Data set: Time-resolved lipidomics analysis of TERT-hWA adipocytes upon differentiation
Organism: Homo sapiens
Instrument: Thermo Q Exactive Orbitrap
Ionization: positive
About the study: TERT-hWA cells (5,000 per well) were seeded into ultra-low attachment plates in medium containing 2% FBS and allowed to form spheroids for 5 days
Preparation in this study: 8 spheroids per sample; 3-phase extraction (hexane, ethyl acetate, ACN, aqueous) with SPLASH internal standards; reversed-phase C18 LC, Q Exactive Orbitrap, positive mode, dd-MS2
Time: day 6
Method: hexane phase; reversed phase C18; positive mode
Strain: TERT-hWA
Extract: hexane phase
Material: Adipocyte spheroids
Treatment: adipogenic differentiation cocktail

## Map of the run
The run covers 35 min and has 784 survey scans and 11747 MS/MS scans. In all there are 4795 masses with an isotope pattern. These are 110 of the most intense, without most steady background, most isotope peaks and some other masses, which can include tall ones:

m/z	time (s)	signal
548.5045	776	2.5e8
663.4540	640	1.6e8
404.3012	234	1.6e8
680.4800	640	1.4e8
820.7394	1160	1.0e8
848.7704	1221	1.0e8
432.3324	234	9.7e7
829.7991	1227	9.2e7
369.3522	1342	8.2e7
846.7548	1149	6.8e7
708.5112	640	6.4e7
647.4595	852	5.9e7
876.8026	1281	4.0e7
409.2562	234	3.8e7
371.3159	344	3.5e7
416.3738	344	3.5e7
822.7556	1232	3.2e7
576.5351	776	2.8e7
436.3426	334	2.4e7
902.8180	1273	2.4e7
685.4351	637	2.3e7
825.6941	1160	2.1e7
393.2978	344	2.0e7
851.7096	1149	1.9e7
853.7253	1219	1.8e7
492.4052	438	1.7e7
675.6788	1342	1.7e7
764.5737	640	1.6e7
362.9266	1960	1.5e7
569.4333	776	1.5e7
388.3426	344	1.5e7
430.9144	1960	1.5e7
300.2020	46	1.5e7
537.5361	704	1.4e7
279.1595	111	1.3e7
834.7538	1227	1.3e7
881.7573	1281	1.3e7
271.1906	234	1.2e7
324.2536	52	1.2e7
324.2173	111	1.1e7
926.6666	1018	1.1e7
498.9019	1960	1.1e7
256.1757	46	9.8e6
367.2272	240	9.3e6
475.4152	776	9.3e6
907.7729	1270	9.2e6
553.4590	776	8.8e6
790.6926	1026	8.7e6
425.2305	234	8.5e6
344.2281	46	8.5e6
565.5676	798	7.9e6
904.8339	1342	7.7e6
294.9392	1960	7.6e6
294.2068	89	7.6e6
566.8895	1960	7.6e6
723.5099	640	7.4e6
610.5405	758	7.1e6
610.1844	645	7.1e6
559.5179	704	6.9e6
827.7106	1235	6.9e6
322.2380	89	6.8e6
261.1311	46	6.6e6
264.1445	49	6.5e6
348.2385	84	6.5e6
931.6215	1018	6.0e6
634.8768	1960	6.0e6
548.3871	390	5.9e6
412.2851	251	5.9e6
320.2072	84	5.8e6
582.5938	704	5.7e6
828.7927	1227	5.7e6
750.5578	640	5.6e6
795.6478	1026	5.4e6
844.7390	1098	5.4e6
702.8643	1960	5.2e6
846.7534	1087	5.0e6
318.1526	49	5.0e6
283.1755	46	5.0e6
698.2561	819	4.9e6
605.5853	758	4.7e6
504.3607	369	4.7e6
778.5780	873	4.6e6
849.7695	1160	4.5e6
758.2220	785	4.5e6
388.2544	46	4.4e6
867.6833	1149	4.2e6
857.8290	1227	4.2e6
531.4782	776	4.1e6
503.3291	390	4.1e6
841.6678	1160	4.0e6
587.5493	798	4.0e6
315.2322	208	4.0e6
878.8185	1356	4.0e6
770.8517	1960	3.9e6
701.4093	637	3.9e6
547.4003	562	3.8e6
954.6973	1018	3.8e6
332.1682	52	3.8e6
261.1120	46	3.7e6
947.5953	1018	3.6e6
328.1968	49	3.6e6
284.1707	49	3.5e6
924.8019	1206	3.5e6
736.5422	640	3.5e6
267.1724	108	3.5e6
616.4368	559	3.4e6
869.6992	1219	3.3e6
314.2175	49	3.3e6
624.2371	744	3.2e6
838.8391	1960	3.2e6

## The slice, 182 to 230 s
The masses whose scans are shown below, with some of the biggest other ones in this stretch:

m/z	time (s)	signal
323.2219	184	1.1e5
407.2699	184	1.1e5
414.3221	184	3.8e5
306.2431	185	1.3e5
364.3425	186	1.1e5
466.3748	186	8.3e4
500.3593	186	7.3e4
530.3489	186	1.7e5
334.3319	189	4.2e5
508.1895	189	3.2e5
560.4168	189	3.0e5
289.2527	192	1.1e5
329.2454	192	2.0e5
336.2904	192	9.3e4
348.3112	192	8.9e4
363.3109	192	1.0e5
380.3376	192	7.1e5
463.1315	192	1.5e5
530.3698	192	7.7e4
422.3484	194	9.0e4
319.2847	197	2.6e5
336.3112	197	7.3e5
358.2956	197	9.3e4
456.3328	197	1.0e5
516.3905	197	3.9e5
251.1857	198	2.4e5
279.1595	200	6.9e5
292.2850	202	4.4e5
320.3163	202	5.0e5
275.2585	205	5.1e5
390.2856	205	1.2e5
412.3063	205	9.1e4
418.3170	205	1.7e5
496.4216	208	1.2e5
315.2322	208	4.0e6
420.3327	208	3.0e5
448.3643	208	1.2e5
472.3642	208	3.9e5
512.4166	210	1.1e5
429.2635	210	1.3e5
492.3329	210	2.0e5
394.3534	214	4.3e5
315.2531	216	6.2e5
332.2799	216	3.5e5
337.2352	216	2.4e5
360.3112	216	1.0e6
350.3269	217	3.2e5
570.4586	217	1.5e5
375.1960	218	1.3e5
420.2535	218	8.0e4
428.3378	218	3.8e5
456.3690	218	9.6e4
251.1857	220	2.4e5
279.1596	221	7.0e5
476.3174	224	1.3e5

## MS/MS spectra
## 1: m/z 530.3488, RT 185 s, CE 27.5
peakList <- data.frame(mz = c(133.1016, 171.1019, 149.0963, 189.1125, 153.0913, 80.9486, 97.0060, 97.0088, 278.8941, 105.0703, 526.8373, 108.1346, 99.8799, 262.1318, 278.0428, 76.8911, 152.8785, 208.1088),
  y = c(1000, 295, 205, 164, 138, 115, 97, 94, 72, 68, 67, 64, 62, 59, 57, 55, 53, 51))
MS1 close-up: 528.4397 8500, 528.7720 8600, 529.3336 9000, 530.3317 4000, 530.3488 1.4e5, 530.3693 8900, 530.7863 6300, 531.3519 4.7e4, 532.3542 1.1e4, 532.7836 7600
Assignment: Ion C31H48NO6+, likely [M+NH4]+ of C31H44O6; structure open. Confidence 0.84. Class: Benzene and substituted derivatives. A better scan would help confirm this.
Peaks: 105.0703: C8H9+ | 133.1016: C10H13+ | 149.0963: C10H13O+ | 153.0913: C9H13O2+ | 171.1019: C9H15O3+ | 189.1125: C9H17O4+

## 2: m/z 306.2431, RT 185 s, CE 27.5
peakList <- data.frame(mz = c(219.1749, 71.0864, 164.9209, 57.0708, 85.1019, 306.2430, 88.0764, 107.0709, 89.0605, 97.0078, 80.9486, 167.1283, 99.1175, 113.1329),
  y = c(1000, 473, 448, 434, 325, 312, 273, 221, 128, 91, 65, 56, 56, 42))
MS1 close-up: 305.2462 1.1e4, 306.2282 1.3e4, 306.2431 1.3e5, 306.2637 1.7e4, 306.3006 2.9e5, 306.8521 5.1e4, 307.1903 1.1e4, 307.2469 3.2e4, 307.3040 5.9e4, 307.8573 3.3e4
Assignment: Tentative composition C19H32NO2+. Confidence 0.83. The spectrum may be mixed.
Peaks: 57.0708: C4H9+ | 71.0864: C5H11+ | 85.1019: C6H13+ | 88.0764: C4H10NO+ | 99.1175: C7H15+ | 113.1329: C8H17+ loss of C11H15NO2 | 219.1749: C15H23O+ loss of C4H9NO | 306.2430: precursor

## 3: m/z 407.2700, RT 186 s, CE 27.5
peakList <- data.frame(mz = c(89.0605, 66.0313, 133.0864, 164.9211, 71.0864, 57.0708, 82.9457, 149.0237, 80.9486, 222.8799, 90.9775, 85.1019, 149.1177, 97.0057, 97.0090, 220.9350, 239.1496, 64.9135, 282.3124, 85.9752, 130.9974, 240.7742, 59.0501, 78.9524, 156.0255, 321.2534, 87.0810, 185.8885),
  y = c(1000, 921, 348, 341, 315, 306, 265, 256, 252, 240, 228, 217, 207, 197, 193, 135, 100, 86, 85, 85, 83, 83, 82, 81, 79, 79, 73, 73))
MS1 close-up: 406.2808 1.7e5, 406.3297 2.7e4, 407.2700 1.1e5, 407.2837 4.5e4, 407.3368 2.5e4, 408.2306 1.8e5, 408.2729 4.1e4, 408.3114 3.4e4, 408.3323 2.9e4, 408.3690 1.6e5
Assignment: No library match. No confident formula. By mass alone: 149.1177 C7H17O3+, 133.0864 C6H13O3+, 89.0605 C4H9O2+, 87.0810 C5H11O+, 85.1019 C6H13+, 71.0864 C5H11+. The spectrum may be mixed.

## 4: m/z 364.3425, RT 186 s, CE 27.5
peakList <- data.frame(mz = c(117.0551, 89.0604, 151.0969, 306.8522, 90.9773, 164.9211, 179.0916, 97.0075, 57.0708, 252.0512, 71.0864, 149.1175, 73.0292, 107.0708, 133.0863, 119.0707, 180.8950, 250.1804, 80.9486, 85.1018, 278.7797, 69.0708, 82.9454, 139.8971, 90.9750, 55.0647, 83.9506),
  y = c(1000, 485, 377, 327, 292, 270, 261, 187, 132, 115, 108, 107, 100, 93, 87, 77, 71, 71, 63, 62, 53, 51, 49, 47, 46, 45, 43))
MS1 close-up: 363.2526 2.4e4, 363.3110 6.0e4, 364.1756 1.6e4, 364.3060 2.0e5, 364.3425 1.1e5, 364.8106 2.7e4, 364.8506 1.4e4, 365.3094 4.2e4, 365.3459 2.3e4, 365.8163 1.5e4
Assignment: Tentative composition C20H46NO4+. A better scan would help confirm this. Confidence 0.72. The spectrum may be mixed.
Chance of each structure for C20H42O4 [M+NH4]+: 0.28 2-[2-(2-tetradecoxyethoxy)ethoxy]ethanol, CCCCCCCCCCCCCCOCCOCCOCCO | 0.72 something else
Peaks: 57.0708: C4H9+ | 69.0708: C5H9+ | 71.0864: C5H11+ | 73.0292: C3H5O2+ | 85.1018: C6H13+ | 107.0708: C4H11O3+ | 117.0551: C5H9O3+ | 119.0707: C5H11O3+ | 149.1175: C7H17O3+ | 151.0969: C6H15O4+

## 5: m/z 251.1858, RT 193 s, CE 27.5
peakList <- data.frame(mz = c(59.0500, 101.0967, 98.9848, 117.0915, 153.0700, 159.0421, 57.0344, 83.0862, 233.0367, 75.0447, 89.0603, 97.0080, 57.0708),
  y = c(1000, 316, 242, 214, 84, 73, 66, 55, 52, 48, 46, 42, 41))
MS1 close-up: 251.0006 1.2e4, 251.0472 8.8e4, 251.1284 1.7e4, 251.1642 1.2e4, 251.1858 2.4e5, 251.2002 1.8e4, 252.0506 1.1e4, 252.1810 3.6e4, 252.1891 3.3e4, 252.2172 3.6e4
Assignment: Ion C12H27O5+, likely [M+H]+ of C12H26O5; structure open. Confidence 0.97. Class: Organooxygen compounds.
Chance of each structure for C12H26O5 [M+H]+: 0.31 Tetrapropylene glycol, CC(O)COC(C)COC(C)COC(C)CO | 0.06 1-[2-[2-(2-hydroxypropoxy)propoxy]propoxy]propan-2-ol, CC(O)COCC(C)OCC(C)OCC(C)O | 0.05 3-[3-[3-(3-hydroxypropoxy)propoxy]propoxy]propan-1-ol, OCCCOCCCOCCCOCCCO | 0.03 CC(O)COC(C)COCC(C)OCC(C)O | 0.55 something else
Peaks: 57.0344: C3H5O+ | 57.0708: C4H9+ loss of C8H18O5 | 59.0500: C3H7O+ loss of C9H20O4 | 75.0447: C3H7O2+ loss of C9H20O3 | 83.0862: C6H11+ | 89.0603: C4H9O2+ loss of C8H18O3 | 101.0967: C6H13O+ loss of C6H14O4 | 117.0915: C6H13O2+ loss of C6H14O3

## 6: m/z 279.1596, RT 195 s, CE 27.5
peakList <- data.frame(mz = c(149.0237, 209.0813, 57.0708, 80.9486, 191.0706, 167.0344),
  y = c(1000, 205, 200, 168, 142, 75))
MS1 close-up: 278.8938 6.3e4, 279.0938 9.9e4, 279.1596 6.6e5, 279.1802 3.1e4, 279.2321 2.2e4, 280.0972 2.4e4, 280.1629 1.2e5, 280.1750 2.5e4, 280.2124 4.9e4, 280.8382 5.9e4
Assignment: Ion C16H23O4+, likely [M+H]+ of C16H22O4; structure open. Confidence 0.95. Class: Benzene and substituted derivatives.
Chance of each structure for C16H22O4 [M+H]+: 0.06 2-O-pentan-2-yl 1-O-propyl benzene-1,2-dicarboxylate, CCCOC(=O)c1ccccc1C(=O)OC(C)CCC | 0.04 Dibutyl phthalate, CCCCOC(=O)c1ccccc1C(=O)OCCCC | 0.03 Diisobutyl phthalate, CC(C)COC(=O)c1ccccc1C(=O)OCC(C)C | 0.87 something else
Peaks: 57.0708: C4H9+ | 149.0237: C8H5O3+ loss of C8H18O | 167.0344: C8H7O4+ loss of C8H16 | 191.0706: C11H11O3+ loss of C5H12O | 209.0813: C11H13O4+ loss of C5H10

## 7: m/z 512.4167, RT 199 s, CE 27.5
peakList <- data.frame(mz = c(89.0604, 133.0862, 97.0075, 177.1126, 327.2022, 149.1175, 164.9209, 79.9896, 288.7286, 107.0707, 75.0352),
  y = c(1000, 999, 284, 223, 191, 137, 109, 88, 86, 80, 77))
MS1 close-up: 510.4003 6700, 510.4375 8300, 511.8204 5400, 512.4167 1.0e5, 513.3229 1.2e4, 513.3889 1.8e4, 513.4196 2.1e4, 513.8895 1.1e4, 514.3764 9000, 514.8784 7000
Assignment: Ion C26H58NO8+, likely [M+NH4]+ of C26H54O8; structure open. Confidence 0.91. Class: Organooxygen compounds.
Chance of each structure for C26H54O8 [M+NH4]+: 0.32 Dodecylheptaglycol, CCCCCCCCCCCCOCCOCCOCCOCCOCCOCCOCCO | 0.04 CCCCCCCCCCC(C)OCCOCCOCCOCCOCCOCCOCCO (in silico) | 0.64 something else
Peaks: 89.0604: C4H9O2+ | 107.0707: C4H11O3+ | 133.0862: C6H13O3+ | 149.1175: C7H17O3+ | 177.1126: C8H17O4+ | 327.2022: C14H31O8+ loss of C12H27N

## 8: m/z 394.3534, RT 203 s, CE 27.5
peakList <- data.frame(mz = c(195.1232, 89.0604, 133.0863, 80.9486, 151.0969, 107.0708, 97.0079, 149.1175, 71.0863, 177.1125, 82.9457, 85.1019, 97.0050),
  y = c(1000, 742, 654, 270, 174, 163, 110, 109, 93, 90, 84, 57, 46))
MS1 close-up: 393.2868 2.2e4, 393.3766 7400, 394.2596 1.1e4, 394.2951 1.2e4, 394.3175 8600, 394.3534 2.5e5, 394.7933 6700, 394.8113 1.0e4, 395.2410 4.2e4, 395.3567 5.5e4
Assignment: Ion C21H48NO5+, likely [M+NH4]+ of C21H44O5; structure open. Confidence 0.93. Class: Organooxygen compounds.
Peaks: 71.0863: C5H11+ | 85.1019: C6H13+ | 107.0708: C4H11O3+ | 149.1175: C7H17O3+ | 151.0969: C6H15O4+ | 195.1232: C8H19O5+ loss of C13H29N

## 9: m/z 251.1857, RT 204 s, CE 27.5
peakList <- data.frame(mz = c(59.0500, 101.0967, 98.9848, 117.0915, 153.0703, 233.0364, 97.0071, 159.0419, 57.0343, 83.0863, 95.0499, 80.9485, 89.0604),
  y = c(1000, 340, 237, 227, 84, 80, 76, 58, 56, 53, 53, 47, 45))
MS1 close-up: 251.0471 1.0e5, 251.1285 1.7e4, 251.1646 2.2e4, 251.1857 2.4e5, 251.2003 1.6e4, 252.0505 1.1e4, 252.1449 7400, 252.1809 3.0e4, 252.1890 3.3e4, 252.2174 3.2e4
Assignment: Ion C12H27O5+, likely [M+H]+ of C12H26O5; structure open. Confidence 0.98.
Chance of each structure for C12H26O5 [M+H]+: 0.31 Tetrapropylene glycol, CC(O)COC(C)COC(C)COC(C)CO | 0.06 1-[2-[2-(2-hydroxypropoxy)propoxy]propoxy]propan-2-ol, CC(O)COCC(C)OCC(C)OCC(C)O | 0.05 3-[3-[3-(3-hydroxypropoxy)propoxy]propoxy]propan-1-ol, OCCCOCCCOCCCOCCCO | 0.03 CC(O)COC(C)COCC(C)OCC(C)O | 0.55 something else
Peaks: 57.0343: C3H5O+ | 59.0500: C3H7O+ loss of C9H20O4 | 83.0863: C6H11+ | 89.0604: C4H9O2+ loss of C8H18O3 | 95.0499: C6H7O+ | 101.0967: C6H13O+ loss of C6H14O4 | 117.0915: C6H13O2+ loss of C6H14O3

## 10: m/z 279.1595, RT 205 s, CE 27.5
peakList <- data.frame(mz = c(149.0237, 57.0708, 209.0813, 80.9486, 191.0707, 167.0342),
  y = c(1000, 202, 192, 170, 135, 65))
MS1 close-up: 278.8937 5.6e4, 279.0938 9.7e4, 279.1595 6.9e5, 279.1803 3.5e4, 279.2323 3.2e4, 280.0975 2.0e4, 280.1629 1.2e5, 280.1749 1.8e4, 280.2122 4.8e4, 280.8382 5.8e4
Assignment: Ion C16H23O4+, likely [M+H]+ of C16H22O4; structure open. Confidence 0.95. Class: Benzene and substituted derivatives.
Chance of each structure for C16H22O4 [M+H]+: 0.06 2-O-pentan-2-yl 1-O-propyl benzene-1,2-dicarboxylate, CCCOC(=O)c1ccccc1C(=O)OC(C)CCC | 0.04 Dibutyl phthalate, CCCCOC(=O)c1ccccc1C(=O)OCCCC | 0.03 Diisobutyl phthalate, CC(C)COC(=O)c1ccccc1C(=O)OCC(C)C | 0.87 something else
Peaks: 57.0708: C4H9+ | 149.0237: C8H5O3+ loss of C8H18O | 167.0342: C8H7O4+ loss of C8H16 | 191.0707: C11H11O3+ loss of C5H12O | 209.0813: C11H13O4+ loss of C5H10

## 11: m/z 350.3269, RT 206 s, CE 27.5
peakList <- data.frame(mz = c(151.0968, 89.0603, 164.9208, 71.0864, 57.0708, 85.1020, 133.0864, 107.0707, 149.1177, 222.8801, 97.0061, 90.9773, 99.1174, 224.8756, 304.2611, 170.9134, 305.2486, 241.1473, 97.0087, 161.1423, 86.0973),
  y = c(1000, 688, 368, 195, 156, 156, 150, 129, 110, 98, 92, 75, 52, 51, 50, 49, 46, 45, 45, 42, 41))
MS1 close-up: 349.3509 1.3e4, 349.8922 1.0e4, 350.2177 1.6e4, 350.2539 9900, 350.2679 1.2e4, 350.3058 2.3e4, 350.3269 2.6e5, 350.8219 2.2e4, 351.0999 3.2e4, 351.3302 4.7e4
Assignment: Ion C19H44NO4+, likely [M+NH4]+ of C19H40O4; structure open. Confidence 0.93. Class: Organooxygen compounds.
Chance of each structure for C19H40O4 [M+NH4]+: 0.49 2-[2-(2-tridecoxyethoxy)ethoxy]ethanol, CCCCCCCCCCCCCOCCOCCOCCO | 0.05 2-[2-(2-tridecan-2-yloxyethoxy)ethoxy]ethanol, CCCCCCCCCCCC(C)OCCOCCOCCO | 0.46 something else
Peaks: 57.0708: C4H9+ | 71.0864: C5H11+ | 85.1020: C6H13+ | 99.1174: C7H15+ | 107.0707: C4H11O3+ | 149.1177: C7H17O3+ | 151.0968: C6H15O4+ loss of C13H29N

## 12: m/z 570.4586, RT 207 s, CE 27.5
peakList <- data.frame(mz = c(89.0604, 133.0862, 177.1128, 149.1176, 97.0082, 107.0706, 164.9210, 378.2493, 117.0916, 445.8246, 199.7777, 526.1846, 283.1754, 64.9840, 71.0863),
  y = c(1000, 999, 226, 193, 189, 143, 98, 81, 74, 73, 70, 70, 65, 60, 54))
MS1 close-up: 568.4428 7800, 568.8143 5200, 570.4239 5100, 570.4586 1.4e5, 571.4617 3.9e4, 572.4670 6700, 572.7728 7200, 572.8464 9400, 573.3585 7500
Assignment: Ion C29H64NO9+, likely [M+NH4]+ of C29H60O9; structure open. Confidence 0.91. Class: Organooxygen compounds.
Chance of each structure for C29H60O9 [M+NH4]+: 0.18 CCCCCCCCCCCCCOCCOCCOCCOCCOCCOCCOCCOCCO | 0.10 CCCCCCCCCCCC(C)OCCOCCOCCOCCOCCOCCOCCOCCO | 0.05 CCCCCCCCCCOCCOCCOCCOCCOCCOCCOCCOCCOC(C)C | 0.03 CC(C)CCCCCCCCCCOCCOCCOCCOCCOCCOCCOCCOCCO | 0.64 something else
Peaks: 71.0863: C5H11+ | 89.0604: C4H9O2+ | 107.0706: C4H11O3+ | 117.0916: C6H13O2+ | 133.0862: C6H13O3+ | 149.1176: C7H17O3+ | 177.1128: C8H17O4+ | 283.1754: C12H27O7+

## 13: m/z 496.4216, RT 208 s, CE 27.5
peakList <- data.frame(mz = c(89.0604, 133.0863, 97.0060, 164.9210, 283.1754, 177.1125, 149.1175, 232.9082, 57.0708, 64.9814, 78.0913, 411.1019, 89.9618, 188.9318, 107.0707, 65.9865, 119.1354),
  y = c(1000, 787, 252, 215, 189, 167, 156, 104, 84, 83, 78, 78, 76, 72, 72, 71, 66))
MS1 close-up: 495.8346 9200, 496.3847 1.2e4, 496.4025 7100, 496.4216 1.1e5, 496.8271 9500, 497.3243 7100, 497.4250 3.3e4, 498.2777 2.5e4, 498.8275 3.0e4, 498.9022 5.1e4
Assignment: Ion C26H58NO7+, likely [M+NH4]+ of C26H54O7; structure open. Confidence 0.92.
Peaks: 57.0708: C4H9+ | 107.0707: C4H11O3+ | 149.1175: C7H17O3+

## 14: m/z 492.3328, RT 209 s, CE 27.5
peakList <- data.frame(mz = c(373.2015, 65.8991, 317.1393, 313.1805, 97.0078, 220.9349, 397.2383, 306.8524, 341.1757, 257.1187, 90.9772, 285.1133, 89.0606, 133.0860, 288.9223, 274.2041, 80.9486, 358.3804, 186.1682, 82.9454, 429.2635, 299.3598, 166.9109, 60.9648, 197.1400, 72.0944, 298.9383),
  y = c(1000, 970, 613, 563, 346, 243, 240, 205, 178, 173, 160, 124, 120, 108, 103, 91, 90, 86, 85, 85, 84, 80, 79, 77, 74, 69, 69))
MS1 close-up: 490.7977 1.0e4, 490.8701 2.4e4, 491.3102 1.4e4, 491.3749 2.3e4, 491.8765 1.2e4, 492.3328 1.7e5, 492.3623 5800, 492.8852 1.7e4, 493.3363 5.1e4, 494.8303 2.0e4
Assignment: Tentative composition C28H46NO6+. Much of the strong signal is not assigned to this ion.

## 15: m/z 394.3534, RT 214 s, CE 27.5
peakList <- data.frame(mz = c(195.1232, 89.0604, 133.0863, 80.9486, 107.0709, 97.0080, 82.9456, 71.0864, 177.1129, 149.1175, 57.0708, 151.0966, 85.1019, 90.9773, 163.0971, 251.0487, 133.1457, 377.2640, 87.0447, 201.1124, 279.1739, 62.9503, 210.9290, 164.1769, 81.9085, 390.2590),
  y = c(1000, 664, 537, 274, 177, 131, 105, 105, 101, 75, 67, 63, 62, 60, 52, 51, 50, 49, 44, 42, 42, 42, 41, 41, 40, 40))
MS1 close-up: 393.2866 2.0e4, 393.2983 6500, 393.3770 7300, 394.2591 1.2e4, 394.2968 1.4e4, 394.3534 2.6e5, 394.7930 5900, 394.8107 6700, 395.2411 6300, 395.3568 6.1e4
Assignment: Ion C21H48NO5+, likely [M+NH4]+ of C21H44O5; structure open. Confidence 0.91. Class: Organooxygen compounds.
Peaks: 57.0708: C4H9+ | 71.0864: C5H11+ | 85.1019: C6H13+ | 87.0447: C4H7O2+ | 107.0709: C4H11O3+ | 149.1175: C7H17O3+ | 151.0966: C6H15O4+ | 163.0971: C7H15O4+ | 195.1232: C8H19O5+ loss of C13H29N

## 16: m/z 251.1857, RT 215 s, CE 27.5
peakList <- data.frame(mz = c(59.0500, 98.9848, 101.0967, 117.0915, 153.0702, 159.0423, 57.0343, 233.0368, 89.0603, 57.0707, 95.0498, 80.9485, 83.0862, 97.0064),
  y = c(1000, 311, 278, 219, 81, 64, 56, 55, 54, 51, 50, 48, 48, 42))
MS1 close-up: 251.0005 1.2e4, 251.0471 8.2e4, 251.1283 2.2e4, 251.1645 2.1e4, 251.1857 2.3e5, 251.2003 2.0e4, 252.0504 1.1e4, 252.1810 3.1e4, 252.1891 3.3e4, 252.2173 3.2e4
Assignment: Ion C12H27O5+, likely [M+H]+ of C12H26O5; structure open. Confidence 0.98.
Chance of each structure for C12H26O5 [M+H]+: 0.31 Tetrapropylene glycol, CC(O)COC(C)COC(C)COC(C)CO | 0.06 1-[2-[2-(2-hydroxypropoxy)propoxy]propoxy]propan-2-ol, CC(O)COCC(C)OCC(C)OCC(C)O | 0.05 3-[3-[3-(3-hydroxypropoxy)propoxy]propoxy]propan-1-ol, OCCCOCCCOCCCOCCCO | 0.03 CC(O)COC(C)COCC(C)OCC(C)O | 0.55 something else
Peaks: 57.0343: C3H5O+ | 57.0707: C4H9+ loss of C8H18O5 | 59.0500: C3H7O+ loss of C9H20O4 | 83.0862: C6H11+ | 89.0603: C4H9O2+ loss of C8H18O3 | 95.0498: C6H7O+ | 101.0967: C6H13O+ loss of C6H14O4 | 117.0915: C6H13O2+ loss of C6H14O3

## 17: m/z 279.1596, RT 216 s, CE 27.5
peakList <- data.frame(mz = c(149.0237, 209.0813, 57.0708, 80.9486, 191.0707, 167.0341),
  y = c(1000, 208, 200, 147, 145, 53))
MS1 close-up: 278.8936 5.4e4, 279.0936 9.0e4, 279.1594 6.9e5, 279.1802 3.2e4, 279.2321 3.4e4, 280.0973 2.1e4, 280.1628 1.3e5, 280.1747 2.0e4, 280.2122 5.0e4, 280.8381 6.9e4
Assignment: Ion C16H23O4+, likely [M+H]+ of C16H22O4; structure open. Confidence 0.95.
Chance of each structure for C16H22O4 [M+H]+: 0.06 2-O-pentan-2-yl 1-O-propyl benzene-1,2-dicarboxylate, CCCOC(=O)c1ccccc1C(=O)OC(C)CCC | 0.04 Dibutyl phthalate, CCCCOC(=O)c1ccccc1C(=O)OCCCC | 0.03 Diisobutyl phthalate, CC(C)COC(=O)c1ccccc1C(=O)OCC(C)C | 0.87 something else
Peaks: 57.0708: C4H9+ | 149.0237: C8H5O3+ loss of C8H18O | 167.0341: C8H7O4+ loss of C8H16 | 191.0707: C11H11O3+ loss of C5H12O | 209.0813: C11H13O4+ loss of C5H10

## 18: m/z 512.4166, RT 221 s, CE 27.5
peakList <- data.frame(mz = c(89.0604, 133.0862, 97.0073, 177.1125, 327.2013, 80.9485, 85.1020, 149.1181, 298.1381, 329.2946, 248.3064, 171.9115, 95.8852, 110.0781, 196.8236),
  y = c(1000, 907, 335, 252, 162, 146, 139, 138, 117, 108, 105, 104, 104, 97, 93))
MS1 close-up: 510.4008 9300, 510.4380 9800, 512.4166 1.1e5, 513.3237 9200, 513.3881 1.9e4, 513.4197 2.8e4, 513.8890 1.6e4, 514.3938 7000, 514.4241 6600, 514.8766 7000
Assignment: Ion C26H58NO8+, likely [M+NH4]+ of C26H54O8; structure open. Confidence 0.91. Class: Organooxygen compounds.
Peaks: 85.1020: C6H13+ | 89.0604: C4H9O2+ | 133.0862: C6H13O3+ | 149.1181: C7H17O3+ | 177.1125: C8H17O4+

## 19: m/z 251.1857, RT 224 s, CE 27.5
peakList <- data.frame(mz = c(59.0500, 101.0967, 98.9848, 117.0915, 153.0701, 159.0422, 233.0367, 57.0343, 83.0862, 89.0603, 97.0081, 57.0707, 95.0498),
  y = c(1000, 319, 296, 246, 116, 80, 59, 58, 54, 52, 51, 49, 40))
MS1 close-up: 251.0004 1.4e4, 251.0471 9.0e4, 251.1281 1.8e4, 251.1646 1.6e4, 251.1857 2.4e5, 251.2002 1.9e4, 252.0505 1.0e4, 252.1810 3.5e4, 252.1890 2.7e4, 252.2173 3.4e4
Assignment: Ion C12H27O5+, likely [M+H]+ of C12H26O5; structure open. Confidence 0.98. Class: Organooxygen compounds.
Chance of each structure for C12H26O5 [M+H]+: 0.31 Tetrapropylene glycol, CC(O)COC(C)COC(C)COC(C)CO | 0.06 1-[2-[2-(2-hydroxypropoxy)propoxy]propoxy]propan-2-ol, CC(O)COCC(C)OCC(C)OCC(C)O | 0.05 3-[3-[3-(3-hydroxypropoxy)propoxy]propoxy]propan-1-ol, OCCCOCCCOCCCOCCCO | 0.03 CC(O)COC(C)COCC(C)OCC(C)O | 0.55 something else
Peaks: 57.0343: C3H5O+ | 57.0707: C4H9+ loss of C8H18O5 | 59.0500: C3H7O+ loss of C9H20O4 | 83.0862: C6H11+ | 89.0603: C4H9O2+ loss of C8H18O3 | 95.0498: C6H7O+ | 101.0967: C6H13O+ loss of C6H14O4 | 117.0915: C6H13O2+ loss of C6H14O3

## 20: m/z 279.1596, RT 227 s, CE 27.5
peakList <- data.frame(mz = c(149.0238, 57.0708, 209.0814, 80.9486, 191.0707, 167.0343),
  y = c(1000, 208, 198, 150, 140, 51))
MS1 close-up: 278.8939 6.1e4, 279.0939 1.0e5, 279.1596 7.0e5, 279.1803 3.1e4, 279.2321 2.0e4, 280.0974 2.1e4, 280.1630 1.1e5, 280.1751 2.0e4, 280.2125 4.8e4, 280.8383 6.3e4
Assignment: Ion C16H23O4+, likely [M+H]+ of C16H22O4; structure open. Confidence 0.96. Class: Benzene and substituted derivatives.
Chance of each structure for C16H22O4 [M+H]+: 0.06 2-O-pentan-2-yl 1-O-propyl benzene-1,2-dicarboxylate, CCCOC(=O)c1ccccc1C(=O)OC(C)CCC | 0.04 Dibutyl phthalate, CCCCOC(=O)c1ccccc1C(=O)OCCCC | 0.03 Diisobutyl phthalate, CC(C)COC(=O)c1ccccc1C(=O)OCC(C)C | 0.87 something else
Peaks: 57.0708: C4H9+ | 149.0238: C8H5O3+ loss of C8H18O | 167.0343: C8H7O4+ loss of C8H16 | 191.0707: C11H11O3+ loss of C5H12O | 209.0814: C11H13O4+ loss of C5H10

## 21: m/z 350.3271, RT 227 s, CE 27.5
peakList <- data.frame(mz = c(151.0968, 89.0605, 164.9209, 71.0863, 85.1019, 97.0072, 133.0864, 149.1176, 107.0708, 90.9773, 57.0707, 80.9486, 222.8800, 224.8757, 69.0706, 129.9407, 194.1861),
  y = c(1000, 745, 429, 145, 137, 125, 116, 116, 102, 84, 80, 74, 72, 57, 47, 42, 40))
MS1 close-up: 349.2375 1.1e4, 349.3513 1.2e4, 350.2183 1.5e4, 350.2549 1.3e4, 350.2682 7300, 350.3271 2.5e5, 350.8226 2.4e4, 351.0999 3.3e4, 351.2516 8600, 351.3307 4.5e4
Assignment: Ion C19H44NO4+, likely [M+NH4]+ of C19H40O4; structure open. Confidence 0.93. Class: Organooxygen compounds.
Chance of each structure for C19H40O4 [M+NH4]+: 0.49 2-[2-(2-tridecoxyethoxy)ethoxy]ethanol, CCCCCCCCCCCCCOCCOCCOCCO | 0.05 2-[2-(2-tridecan-2-yloxyethoxy)ethoxy]ethanol, CCCCCCCCCCCC(C)OCCOCCOCCO | 0.46 something else
Peaks: 57.0707: C4H9+ | 69.0706: C5H9+ | 71.0863: C5H11+ | 85.1019: C6H13+ | 107.0708: C4H11O3+ | 149.1176: C7H17O3+ | 151.0968: C6H15O4+ loss of C13H29N

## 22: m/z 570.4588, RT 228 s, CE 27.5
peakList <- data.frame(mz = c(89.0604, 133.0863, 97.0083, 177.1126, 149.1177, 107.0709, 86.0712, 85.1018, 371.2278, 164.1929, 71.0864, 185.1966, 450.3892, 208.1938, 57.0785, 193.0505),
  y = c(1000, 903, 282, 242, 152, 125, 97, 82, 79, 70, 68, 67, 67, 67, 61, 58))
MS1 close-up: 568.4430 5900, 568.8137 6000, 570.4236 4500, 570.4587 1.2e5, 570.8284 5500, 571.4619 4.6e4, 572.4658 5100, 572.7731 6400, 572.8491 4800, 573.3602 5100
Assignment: Ion C29H64NO9+, likely [M+NH4]+ of C29H60O9; structure open. Confidence 0.91. Class: Organooxygen compounds.
Chance of each structure for C29H60O9 [M+NH4]+: 0.18 CCCCCCCCCCCCCOCCOCCOCCOCCOCCOCCOCCOCCO | 0.10 CCCCCCCCCCCC(C)OCCOCCOCCOCCOCCOCCOCCOCCO | 0.05 CCCCCCCCCCOCCOCCOCCOCCOCCOCCOCCOCCOC(C)C | 0.03 CC(C)CCCCCCCCCCOCCOCCOCCOCCOCCOCCOCCOCCO | 0.64 something else
Peaks: 71.0864: C5H11+ | 85.1018: C6H13+ | 89.0604: C4H9O2+ | 107.0709: C4H11O3+ | 133.0863: C6H13O3+ | 149.1177: C7H17O3+ | 177.1126: C8H17O4+

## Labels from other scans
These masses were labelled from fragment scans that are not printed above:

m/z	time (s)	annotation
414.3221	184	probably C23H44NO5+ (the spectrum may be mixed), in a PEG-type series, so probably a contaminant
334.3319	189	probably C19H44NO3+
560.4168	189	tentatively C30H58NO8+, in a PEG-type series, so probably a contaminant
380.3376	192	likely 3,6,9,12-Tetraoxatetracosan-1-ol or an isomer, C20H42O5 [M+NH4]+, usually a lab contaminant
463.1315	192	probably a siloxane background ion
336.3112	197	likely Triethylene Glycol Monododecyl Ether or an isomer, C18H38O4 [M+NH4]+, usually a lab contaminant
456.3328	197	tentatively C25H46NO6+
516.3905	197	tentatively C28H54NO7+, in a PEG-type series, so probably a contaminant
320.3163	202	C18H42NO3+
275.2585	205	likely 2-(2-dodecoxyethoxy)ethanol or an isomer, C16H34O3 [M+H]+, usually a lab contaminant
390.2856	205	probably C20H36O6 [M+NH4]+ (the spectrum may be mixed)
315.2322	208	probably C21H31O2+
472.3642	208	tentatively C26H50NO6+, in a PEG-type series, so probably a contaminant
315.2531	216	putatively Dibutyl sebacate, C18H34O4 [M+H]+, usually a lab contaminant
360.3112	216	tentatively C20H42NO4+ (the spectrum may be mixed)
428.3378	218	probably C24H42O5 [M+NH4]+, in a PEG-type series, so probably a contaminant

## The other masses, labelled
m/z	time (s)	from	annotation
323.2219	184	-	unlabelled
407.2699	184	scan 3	unlabelled
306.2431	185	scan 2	tentatively C19H32NO2+ (the spectrum may be mixed)
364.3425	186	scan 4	tentatively C20H46NO4+ (the spectrum may be mixed)
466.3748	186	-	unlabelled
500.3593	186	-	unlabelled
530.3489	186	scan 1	probably C31H44O6 [M+NH4]+
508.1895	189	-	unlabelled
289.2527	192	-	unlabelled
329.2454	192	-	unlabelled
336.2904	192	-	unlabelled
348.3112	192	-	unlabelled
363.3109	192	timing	probably [M+H]+ of the molecule that gives 380.3376 (likely 3,6,9,12-Tetraoxatetracosan-1-ol or an isomer), usually a lab contaminant
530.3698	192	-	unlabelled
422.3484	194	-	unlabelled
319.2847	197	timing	probably [M+H]+ of the molecule that gives 336.3112 (likely Triethylene Glycol Monododecyl Ether or an isomer), usually a lab contaminant
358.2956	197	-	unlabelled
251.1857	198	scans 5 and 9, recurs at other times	probably C12H26O5 [M+H]+ (perhaps background, or a peak's tail)
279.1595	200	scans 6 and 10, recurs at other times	probably C16H22O4 [M+H]+ (perhaps background, or a peak's tail)
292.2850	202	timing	probably [M+NH4]+ of the molecule that gives 275.2585 (likely 2-(2-dodecoxyethoxy)ethanol or an isomer), usually a lab contaminant
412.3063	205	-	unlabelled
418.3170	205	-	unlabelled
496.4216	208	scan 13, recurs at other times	probably C26H54O7 [M+NH4]+ (perhaps background, or a peak's tail)
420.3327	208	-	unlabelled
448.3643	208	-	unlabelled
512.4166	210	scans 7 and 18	probably C26H54O8 [M+NH4]+
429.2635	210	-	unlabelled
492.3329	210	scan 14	tentatively C28H46NO6+ (the spectrum may be mixed)
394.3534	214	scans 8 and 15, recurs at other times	probably C21H44O5 [M+NH4]+ (perhaps background, or a peak's tail)
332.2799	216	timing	probably [M+NH4]+ of the molecule that gives 315.2531 (putatively Dibutyl sebacate), usually a lab contaminant
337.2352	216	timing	probably [M+Na]+ of the molecule that gives 315.2531 (putatively Dibutyl sebacate), usually a lab contaminant
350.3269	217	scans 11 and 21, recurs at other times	probably C19H40O4 [M+NH4]+ (perhaps background, or a peak's tail)
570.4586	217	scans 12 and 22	probably C29H60O9 [M+NH4]+
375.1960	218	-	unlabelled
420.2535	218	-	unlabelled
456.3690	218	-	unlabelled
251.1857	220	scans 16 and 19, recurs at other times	probably C12H26O5 [M+H]+ (perhaps background, or a peak's tail)
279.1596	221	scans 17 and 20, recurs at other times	probably C16H22O4 [M+H]+ (perhaps background, or a peak's tail)
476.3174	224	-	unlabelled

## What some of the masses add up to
- At 192 s, 2 masses probably come from one molecule, likely 3,6,9,12-Tetraoxatetracosan-1-ol or an isomer (C20H42O5), usually a lab contaminant: 380.3376 [M+NH4]+ and 363.3109 [M+H]+.
- At 197 s, 2 masses probably come from one molecule, likely Triethylene Glycol Monododecyl Ether or an isomer (C18H38O4), usually a lab contaminant: 336.3112 [M+NH4]+ and 319.2847 [M+H]+.
- At 205 s, 2 masses probably come from one molecule, likely 2-(2-dodecoxyethoxy)ethanol or an isomer (C16H34O3), usually a lab contaminant: 275.2585 [M+H]+ and 292.2850 [M+NH4]+.
- At 216 s, 3 masses probably come from one molecule, putatively Dibutyl sebacate (C18H34O4), usually a lab contaminant: 315.2531 [M+H]+, 337.2352 [M+Na]+ and 332.2799 [M+NH4]+.